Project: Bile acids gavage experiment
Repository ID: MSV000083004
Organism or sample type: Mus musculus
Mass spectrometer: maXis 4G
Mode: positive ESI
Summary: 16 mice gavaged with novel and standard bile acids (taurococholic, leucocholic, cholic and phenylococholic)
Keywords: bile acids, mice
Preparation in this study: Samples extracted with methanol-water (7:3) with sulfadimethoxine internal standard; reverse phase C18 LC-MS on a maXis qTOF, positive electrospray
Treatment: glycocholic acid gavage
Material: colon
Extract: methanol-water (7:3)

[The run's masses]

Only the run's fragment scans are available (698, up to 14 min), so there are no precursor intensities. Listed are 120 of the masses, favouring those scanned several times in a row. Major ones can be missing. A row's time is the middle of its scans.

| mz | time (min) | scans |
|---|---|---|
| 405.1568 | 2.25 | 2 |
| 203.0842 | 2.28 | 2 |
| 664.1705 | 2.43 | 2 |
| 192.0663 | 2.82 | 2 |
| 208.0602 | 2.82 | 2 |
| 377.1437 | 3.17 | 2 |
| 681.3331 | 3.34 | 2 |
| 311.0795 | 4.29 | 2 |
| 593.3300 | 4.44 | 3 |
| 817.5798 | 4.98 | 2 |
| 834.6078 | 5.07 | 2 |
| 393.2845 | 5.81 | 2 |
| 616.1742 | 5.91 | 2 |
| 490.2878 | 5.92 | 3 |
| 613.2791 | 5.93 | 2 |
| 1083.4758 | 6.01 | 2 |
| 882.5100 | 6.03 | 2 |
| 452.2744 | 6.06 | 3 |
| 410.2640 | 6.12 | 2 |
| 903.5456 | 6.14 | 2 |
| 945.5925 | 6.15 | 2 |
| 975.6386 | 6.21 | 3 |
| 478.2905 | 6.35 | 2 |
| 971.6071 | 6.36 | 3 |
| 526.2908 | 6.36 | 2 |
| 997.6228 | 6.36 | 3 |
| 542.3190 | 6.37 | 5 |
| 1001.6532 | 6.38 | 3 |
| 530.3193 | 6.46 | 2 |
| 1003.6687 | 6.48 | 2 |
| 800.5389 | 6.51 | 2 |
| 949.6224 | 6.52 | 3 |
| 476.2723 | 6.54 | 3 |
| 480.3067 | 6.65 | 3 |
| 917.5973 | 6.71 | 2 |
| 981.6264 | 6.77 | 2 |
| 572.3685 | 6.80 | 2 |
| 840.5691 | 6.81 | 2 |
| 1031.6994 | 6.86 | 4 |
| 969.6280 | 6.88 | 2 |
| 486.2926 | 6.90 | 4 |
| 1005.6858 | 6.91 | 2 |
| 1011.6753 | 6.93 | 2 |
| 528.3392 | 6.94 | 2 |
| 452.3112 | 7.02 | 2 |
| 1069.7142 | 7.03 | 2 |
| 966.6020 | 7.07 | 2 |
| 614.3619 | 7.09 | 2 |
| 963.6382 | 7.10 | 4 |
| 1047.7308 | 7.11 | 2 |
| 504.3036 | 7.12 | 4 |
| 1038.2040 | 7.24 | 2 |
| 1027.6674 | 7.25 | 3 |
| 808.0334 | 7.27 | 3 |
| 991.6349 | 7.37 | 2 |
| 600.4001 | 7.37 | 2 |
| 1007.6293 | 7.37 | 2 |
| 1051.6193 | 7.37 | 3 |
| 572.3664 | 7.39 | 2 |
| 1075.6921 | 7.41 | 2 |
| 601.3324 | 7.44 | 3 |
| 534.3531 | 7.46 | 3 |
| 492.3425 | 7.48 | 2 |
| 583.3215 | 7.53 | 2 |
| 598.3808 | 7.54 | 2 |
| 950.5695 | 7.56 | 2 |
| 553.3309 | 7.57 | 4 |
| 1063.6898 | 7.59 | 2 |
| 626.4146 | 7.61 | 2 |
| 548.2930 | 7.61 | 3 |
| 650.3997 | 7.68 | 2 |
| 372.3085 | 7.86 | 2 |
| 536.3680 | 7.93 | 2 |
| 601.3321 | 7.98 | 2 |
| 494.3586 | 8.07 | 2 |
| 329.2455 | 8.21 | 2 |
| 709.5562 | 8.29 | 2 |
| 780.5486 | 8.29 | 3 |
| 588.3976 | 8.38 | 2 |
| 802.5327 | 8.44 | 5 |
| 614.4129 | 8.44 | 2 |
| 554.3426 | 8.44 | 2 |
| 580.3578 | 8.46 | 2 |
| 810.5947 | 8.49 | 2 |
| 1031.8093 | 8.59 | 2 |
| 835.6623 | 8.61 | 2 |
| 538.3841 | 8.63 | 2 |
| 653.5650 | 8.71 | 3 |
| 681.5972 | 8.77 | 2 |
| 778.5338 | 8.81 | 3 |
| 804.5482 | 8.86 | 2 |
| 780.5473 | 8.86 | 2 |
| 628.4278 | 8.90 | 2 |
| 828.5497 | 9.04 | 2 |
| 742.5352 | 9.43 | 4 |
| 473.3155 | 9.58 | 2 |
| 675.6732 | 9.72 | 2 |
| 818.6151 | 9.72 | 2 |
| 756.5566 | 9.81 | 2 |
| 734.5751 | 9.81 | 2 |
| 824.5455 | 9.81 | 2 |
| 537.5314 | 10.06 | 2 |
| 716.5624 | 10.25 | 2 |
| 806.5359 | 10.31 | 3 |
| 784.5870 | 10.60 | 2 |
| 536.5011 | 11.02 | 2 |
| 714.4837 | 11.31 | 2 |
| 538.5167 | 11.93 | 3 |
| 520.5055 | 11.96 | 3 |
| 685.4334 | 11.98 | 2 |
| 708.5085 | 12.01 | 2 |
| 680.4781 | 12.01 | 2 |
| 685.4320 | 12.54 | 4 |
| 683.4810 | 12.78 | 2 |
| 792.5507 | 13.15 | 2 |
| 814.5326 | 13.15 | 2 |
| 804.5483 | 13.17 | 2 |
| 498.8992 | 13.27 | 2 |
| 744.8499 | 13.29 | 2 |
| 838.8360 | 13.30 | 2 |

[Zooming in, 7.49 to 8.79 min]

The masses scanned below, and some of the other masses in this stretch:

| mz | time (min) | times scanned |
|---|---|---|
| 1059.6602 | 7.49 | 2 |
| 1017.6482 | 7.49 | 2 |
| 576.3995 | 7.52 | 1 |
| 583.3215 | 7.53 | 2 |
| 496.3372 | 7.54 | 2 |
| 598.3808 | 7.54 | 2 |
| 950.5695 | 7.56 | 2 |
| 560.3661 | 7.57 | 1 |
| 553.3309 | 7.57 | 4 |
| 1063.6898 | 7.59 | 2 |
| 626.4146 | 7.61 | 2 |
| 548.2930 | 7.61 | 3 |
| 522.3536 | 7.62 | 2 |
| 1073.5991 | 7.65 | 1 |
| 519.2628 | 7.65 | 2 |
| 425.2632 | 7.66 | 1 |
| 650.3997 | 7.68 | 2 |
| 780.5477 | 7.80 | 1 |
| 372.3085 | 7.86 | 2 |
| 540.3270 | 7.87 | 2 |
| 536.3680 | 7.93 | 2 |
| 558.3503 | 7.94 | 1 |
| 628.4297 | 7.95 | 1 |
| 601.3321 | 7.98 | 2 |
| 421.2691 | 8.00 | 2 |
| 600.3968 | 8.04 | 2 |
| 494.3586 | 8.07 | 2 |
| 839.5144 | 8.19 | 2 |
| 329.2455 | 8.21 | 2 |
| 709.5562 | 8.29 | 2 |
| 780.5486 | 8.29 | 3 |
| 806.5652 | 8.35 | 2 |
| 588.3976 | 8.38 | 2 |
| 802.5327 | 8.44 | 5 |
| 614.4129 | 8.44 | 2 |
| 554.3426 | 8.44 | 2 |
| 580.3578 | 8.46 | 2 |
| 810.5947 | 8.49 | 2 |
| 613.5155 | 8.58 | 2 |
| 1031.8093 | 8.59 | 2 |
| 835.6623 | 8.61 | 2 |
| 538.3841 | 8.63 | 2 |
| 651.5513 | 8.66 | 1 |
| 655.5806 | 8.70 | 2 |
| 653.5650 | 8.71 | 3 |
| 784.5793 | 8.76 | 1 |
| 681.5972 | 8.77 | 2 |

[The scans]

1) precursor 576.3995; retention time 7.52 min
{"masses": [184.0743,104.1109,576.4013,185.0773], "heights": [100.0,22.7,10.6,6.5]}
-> Likely the lipid LPC 22:2 or its isomer PC O-22:2 (C30H58NO7P, [M+H]+). Confidence 0.82.

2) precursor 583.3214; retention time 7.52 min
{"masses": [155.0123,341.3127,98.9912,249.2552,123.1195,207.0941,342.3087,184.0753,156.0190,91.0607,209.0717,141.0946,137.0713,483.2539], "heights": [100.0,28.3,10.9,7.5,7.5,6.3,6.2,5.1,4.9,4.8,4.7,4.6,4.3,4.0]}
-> Best ion formula, uncertain: C27H52O11P+. Another ion of the same compound would help confirm this. Confidence 0.77.

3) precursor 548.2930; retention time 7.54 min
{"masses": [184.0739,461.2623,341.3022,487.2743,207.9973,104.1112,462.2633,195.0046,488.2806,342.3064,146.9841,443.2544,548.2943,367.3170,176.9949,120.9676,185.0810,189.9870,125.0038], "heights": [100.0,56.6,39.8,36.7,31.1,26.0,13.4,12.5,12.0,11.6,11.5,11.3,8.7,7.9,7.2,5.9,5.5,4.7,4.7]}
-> The ion is C24H48NNaO9P+.

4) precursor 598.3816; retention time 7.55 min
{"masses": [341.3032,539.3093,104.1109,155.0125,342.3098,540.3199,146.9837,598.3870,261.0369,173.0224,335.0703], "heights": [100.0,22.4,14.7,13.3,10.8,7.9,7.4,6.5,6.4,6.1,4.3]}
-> Comes out with scan 1, and the two masses fit one molecule, C30H58NO7P, as [M+H]+ there and [M+Na]+ here. Likely the lipid LPC 22:2 (C30H58NO7P, [M+Na]+). A better scan would help confirm this. Confidence 0.77.
Fragment ions:
  146.9837 C4H4O4P+
  341.3032 C21H41O3+
  539.3093 C27H49NaO7P+
  598.3870 C30H58NNaO7P+ (precursor)

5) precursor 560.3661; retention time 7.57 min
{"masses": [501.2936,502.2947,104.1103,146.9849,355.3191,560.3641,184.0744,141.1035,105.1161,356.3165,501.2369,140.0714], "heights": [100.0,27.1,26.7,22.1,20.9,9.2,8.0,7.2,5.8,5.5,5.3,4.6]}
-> Tentatively the lipid LPC 19:0 (C27H56NO7P, [M+Na]+). Confidence 0.55.
Fragment ions:
  355.3191 C22H43O3+
  356.3165 C21H42NO3+
  501.2936 C24H47NaO7P+
  560.3641 C27H56NNaO7P+ (precursor)

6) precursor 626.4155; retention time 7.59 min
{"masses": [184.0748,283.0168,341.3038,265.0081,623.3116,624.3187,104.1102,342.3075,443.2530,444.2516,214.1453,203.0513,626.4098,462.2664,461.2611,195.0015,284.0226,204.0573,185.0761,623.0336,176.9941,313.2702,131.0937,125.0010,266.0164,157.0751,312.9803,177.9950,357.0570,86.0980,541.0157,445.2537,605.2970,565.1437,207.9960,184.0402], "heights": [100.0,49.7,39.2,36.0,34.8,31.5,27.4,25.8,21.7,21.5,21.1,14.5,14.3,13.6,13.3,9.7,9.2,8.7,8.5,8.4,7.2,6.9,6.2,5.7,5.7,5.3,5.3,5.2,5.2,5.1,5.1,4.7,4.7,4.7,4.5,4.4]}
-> Best ion formula, uncertain: C34H61NO7P+.

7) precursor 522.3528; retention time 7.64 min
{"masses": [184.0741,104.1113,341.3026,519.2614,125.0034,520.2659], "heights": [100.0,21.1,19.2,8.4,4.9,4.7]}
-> The ion is C26H53NO7P+. Confidence 0.97. Likely class: Glycerophospholipids. A better scan would help confirm this.
Fragment ions:
  341.3026 C21H41O3+

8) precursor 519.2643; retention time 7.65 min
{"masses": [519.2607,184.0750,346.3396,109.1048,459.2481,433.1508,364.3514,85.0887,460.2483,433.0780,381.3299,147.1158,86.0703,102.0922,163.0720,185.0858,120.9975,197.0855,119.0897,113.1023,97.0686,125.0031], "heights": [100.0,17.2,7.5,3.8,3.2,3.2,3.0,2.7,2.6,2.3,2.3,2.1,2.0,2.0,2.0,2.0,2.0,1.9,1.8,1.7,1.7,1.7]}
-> Small ions: 147.1158 C11H15+, 86.0703 C3H8N3+.

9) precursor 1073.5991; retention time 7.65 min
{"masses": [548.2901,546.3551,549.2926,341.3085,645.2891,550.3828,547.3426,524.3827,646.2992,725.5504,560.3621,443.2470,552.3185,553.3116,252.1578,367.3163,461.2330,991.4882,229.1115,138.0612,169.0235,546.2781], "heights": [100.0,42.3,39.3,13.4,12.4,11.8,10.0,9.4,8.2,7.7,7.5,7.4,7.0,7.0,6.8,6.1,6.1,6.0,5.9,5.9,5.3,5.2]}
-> The ion is C48H96N2NaO18P2+. Another ion of the same compound would help confirm this. Some main peaks are unassigned, so the spectrum may be mixed.

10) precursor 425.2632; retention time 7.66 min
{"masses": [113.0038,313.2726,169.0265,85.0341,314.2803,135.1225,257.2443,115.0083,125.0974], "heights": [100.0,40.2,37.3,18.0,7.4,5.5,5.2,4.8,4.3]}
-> Best ion formula, uncertain: C20H42O7P+. A better scan would help confirm this. Some main peaks are unassigned, so the spectrum may be mixed.

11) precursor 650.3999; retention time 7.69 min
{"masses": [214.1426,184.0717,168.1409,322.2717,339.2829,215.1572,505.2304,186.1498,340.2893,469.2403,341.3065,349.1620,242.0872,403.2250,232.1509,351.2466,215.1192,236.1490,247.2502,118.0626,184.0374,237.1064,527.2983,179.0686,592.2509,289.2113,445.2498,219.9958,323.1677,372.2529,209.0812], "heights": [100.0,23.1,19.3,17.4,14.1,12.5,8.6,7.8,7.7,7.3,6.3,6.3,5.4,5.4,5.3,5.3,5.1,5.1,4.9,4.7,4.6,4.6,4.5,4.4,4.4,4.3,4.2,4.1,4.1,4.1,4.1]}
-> Best ion formula, uncertain: C32H61NO10P+. Confidence 0.76. Likely class: Glycerophospholipids.
Fragment ions:
  209.0812 C11H13O4+
  214.1426 C11H20NO3+
  236.1490 C10H22NO5+
  322.2717 C20H36NO2+
  403.2250 C20H36O6P+
  527.2983 C24H48O10P+

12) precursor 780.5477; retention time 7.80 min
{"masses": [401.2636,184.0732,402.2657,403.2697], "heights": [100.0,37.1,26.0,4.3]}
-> Ion C44H79NO8P+, likely [M+H]+ of C44H78NO8P; structure open. Confidence 0.93. Likely class: Glycerophospholipids.
Fragment ions:
  401.2636 C18H42O7P+

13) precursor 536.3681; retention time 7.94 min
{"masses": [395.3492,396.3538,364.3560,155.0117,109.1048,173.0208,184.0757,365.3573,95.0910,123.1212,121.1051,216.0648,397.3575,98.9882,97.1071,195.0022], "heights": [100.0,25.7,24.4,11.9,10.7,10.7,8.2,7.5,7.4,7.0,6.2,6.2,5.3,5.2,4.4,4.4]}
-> The ion is C27H55NO7P+. Confidence 1.00. Likely class: Glycerophospholipids.
Fragment ions:
  173.0208 C3H10O6P+
  364.3560 C24H46NO+
  395.3492 C25H47O3+

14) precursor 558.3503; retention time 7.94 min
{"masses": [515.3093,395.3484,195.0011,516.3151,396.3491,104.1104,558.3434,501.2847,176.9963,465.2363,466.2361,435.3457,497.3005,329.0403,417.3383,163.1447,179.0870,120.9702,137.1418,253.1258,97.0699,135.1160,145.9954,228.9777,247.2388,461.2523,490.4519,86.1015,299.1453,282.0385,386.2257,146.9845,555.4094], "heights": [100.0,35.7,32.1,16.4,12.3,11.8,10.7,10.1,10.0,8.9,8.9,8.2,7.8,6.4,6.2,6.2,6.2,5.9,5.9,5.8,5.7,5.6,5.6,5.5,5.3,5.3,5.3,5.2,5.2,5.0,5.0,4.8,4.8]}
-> Likely the lipid LPE 22:1 (C27H54NO7P, [M+Na]+). Confidence 0.76.
Fragment ions:
  135.1160 C10H15+
  146.9845 C4H4O4P+
  395.3484 C23H48NaO3+
  497.3005 C25H47NaO6P+
  515.3093 C25H49NaO7P+

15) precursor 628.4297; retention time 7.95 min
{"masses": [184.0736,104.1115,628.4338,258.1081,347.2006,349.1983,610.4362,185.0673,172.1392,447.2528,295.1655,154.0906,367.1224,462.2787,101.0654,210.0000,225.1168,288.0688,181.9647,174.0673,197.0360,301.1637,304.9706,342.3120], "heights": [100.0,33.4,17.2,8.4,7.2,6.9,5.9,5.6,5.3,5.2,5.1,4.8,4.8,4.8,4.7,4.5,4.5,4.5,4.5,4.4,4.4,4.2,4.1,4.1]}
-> Likely the lipid LPC 26:4 (C34H62NO7P, [M+H]+). Confidence 0.73.
Fragment ions:
  197.0360 C9H10O3P+
  258.1081 C8H21NO6P+
  295.1655 C13H28O5P+
  628.4338 C34H63NO7P+ (precursor)

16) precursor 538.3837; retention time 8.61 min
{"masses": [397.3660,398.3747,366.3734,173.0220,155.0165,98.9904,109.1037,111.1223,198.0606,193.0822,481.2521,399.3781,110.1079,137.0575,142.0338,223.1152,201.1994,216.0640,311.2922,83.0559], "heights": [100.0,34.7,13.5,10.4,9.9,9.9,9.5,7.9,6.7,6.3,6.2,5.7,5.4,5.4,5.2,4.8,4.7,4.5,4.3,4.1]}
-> Lipid: LPE 22:0 (C27H56NO7P, [M+H]+). Branching and the place of the chain on the backbone are not determined.
Fragment ions:
  311.2922 C20H39O2+
  366.3734 C24H48NO+
  397.3660 C25H49O3+

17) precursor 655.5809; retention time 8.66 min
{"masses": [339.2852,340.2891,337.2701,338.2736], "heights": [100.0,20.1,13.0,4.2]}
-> The ion is C38H80NaO6+. Confidence 0.91.
Fragment ions:
  339.2852 C19H40NaO3+

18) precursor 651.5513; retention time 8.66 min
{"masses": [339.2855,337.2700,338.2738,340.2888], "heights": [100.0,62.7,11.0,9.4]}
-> The ion is C38H76NaO6+. Confidence 0.95. Likely class: Fatty Acyls.
Fragment ions:
  337.2700 C19H38NaO3+
  339.2855 C19H40NaO3+

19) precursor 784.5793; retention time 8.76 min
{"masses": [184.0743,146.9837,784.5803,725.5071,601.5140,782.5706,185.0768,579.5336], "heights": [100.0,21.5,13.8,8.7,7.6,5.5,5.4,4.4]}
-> [M+H]+ of PC 36:3, C44H82NO8P. Confidence 0.96.
Fragment ions:
  146.9837 C4H4O4P+
  579.5336 C37H71O4+
  725.5071 C41H74O8P+
  784.5803 C44H83NO8P+ (precursor)

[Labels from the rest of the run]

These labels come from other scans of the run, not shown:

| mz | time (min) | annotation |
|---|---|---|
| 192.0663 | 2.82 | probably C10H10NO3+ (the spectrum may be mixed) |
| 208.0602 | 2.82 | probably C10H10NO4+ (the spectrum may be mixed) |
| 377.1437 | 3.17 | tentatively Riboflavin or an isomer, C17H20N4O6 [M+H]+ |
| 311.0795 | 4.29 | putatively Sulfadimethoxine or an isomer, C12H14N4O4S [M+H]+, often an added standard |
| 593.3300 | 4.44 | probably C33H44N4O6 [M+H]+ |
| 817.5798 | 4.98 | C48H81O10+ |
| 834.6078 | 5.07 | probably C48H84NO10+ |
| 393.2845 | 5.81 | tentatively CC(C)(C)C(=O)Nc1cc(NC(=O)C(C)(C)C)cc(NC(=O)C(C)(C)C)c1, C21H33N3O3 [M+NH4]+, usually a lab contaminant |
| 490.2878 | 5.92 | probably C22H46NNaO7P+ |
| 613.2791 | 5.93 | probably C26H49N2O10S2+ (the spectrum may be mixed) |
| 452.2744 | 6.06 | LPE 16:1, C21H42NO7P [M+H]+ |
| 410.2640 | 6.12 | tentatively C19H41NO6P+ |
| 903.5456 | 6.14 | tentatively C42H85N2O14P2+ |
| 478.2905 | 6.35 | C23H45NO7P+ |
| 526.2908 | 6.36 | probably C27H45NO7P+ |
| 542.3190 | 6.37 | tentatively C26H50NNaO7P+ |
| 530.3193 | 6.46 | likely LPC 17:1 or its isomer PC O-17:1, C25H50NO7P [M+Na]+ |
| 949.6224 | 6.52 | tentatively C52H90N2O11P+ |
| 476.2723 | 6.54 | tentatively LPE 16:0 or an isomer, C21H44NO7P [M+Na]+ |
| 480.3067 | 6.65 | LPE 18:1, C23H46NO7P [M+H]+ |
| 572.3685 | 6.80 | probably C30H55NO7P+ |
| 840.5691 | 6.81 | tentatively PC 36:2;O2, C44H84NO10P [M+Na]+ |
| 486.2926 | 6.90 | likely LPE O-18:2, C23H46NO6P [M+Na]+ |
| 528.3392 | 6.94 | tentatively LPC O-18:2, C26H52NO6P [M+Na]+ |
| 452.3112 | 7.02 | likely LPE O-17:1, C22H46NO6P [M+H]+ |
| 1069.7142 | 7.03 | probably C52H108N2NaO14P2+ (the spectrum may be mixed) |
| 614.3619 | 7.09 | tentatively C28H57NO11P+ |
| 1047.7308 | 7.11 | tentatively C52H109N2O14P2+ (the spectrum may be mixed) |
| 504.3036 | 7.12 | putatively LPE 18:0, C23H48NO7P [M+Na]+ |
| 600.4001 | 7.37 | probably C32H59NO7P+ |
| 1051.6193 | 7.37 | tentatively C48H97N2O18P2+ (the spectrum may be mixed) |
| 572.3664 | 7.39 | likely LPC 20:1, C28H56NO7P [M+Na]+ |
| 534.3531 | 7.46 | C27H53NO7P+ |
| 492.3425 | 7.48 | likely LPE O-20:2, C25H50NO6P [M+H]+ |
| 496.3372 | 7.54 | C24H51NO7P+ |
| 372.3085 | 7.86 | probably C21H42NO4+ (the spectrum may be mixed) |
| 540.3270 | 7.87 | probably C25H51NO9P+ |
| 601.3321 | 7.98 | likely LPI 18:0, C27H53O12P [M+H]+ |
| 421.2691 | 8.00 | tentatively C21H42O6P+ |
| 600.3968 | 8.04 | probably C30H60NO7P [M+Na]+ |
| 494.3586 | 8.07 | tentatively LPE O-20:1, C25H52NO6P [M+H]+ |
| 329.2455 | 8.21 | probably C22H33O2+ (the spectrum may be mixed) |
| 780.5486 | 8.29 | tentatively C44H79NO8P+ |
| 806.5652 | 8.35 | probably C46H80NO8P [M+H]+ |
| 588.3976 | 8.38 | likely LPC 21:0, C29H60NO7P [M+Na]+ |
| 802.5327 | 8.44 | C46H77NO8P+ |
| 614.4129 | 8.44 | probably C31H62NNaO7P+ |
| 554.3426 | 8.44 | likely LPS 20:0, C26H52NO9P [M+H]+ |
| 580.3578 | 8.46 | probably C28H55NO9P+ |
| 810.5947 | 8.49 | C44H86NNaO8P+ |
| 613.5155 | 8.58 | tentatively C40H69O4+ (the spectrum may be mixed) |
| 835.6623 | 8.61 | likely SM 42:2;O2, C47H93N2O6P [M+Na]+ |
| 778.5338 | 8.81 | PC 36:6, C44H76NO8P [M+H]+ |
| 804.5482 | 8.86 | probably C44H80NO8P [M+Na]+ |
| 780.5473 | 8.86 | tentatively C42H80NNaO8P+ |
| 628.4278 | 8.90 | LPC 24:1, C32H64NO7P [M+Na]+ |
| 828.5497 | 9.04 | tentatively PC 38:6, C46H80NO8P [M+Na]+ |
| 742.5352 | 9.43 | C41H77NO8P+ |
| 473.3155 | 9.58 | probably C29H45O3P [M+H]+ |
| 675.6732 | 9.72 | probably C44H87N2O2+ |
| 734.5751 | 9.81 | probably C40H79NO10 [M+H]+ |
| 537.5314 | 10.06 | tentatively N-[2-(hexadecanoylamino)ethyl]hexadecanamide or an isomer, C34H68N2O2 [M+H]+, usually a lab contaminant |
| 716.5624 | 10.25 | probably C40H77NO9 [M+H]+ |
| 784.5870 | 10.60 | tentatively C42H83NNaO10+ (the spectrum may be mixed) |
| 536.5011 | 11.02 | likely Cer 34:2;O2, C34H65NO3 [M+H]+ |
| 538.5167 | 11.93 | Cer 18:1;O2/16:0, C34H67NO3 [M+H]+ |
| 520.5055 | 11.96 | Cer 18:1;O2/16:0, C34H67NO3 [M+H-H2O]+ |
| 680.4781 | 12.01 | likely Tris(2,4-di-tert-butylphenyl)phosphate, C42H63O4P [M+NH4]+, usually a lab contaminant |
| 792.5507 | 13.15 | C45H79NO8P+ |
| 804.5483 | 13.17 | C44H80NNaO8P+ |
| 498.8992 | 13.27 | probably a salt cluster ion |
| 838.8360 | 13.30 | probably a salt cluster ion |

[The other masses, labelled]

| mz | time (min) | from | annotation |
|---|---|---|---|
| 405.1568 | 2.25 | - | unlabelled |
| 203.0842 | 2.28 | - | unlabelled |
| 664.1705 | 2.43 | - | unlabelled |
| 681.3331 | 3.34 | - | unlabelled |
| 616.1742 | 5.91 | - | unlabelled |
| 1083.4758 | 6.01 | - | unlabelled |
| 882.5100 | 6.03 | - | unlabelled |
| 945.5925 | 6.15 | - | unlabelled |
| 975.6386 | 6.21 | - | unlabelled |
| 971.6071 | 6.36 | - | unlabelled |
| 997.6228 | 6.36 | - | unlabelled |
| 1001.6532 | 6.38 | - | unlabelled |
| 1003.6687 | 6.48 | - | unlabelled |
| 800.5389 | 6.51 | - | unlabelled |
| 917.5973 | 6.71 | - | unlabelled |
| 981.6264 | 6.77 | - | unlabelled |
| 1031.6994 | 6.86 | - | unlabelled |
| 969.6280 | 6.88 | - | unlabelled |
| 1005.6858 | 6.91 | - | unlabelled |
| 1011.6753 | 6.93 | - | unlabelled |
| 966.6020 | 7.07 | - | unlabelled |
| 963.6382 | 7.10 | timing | probably [2M+H]+ of the molecule that gives 504.3036 (putatively LPE 18:0) |
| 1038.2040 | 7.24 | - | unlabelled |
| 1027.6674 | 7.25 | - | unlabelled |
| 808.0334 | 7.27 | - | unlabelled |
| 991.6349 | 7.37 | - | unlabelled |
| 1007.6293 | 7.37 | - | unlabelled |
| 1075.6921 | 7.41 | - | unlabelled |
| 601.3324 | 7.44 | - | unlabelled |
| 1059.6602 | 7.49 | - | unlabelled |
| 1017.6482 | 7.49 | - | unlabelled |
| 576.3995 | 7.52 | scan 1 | likely LPC 22:2 or its isomer PC O-22:2, C30H58NO7P [M+H]+ |
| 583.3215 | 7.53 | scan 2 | tentatively C27H52O11P+ |
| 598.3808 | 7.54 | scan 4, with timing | probably [M+Na]+ of the molecule that gives 576.3995 (likely LPC 22:2 or its isomer PC O-22:2) |
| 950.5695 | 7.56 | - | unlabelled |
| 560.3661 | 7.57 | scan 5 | tentatively LPC 19:0, C27H56NO7P [M+Na]+ |
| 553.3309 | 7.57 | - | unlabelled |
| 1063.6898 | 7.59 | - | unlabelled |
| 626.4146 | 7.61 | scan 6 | tentatively C34H61NO7P+ |
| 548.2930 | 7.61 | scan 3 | probably C24H48NNaO9P+ |
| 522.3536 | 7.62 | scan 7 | probably C26H53NO7P+ |
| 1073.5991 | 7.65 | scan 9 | probably C48H96N2NaO18P2+ (the spectrum may be mixed) |
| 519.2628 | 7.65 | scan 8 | unlabelled |
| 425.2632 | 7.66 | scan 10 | tentatively C20H42O7P+ (the spectrum may be mixed) |
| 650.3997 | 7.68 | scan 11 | tentatively C32H61NO10P+ |
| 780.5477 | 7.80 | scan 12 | probably C44H78NO8P [M+H]+ |
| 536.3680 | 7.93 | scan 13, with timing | probably [M+H]+ of the molecule that gives 558.3503 (likely LPE 22:1) |
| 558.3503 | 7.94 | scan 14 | likely LPE 22:1, C27H54NO7P [M+Na]+ |
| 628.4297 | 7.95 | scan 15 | likely LPC 26:4, C34H62NO7P [M+H]+ |
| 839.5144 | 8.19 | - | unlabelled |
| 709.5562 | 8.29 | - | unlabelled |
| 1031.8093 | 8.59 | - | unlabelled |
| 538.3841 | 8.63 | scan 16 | LPE 22:0, C27H56NO7P [M+H]+ |
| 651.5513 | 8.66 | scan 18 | C38H76NaO6+ |
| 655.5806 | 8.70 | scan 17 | C38H80NaO6+ |
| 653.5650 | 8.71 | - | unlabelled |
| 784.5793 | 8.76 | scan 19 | PC 36:3, C44H82NO8P [M+H]+ |
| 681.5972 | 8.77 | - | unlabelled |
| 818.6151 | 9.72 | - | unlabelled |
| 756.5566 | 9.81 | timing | probably [M+Na]+ of the molecule that gives 734.5751 (C40H79NO10) |
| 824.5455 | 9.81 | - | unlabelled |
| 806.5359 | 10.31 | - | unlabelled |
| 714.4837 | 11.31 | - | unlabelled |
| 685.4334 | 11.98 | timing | probably [M+Na]+ of the molecule that gives 680.4781 (likely Tris(2,4-di-tert-butylphenyl)phosphate), usually a lab contaminant |
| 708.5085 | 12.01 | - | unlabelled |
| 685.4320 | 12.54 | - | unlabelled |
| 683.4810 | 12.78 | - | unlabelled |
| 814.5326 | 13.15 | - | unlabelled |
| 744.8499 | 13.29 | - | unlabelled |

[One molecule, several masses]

- At 7.12 min, 2 masses probably come from one molecule, putatively LPE 18:0 (C23H48NO7P): 504.3036 [M+Na]+ and 963.6382 [2M+H]+.
- At 7.52 min, 2 masses probably come from one molecule, likely LPC 22:2 or its isomer PC O-22:2 (C30H58NO7P): 576.3995 [M+H]+ and 598.3808 [M+Na]+.
- At 7.94 min, 2 masses probably come from one molecule, likely LPE 22:1 (C27H54NO7P): 558.3503 [M+Na]+ and 536.3680 [M+H]+.
- At 9.81 min, 2 masses probably come from one molecule, C40H79NO10: 734.5751 [M+H]+ and 756.5566 [M+Na]+.
- At 12.01 min, 2 masses probably come from one molecule, likely Tris(2,4-di-tert-butylphenyl)phosphate (C42H63O4P), usually a lab contaminant: 680.4781 [M+NH4]+ and 685.4334 [M+Na]+.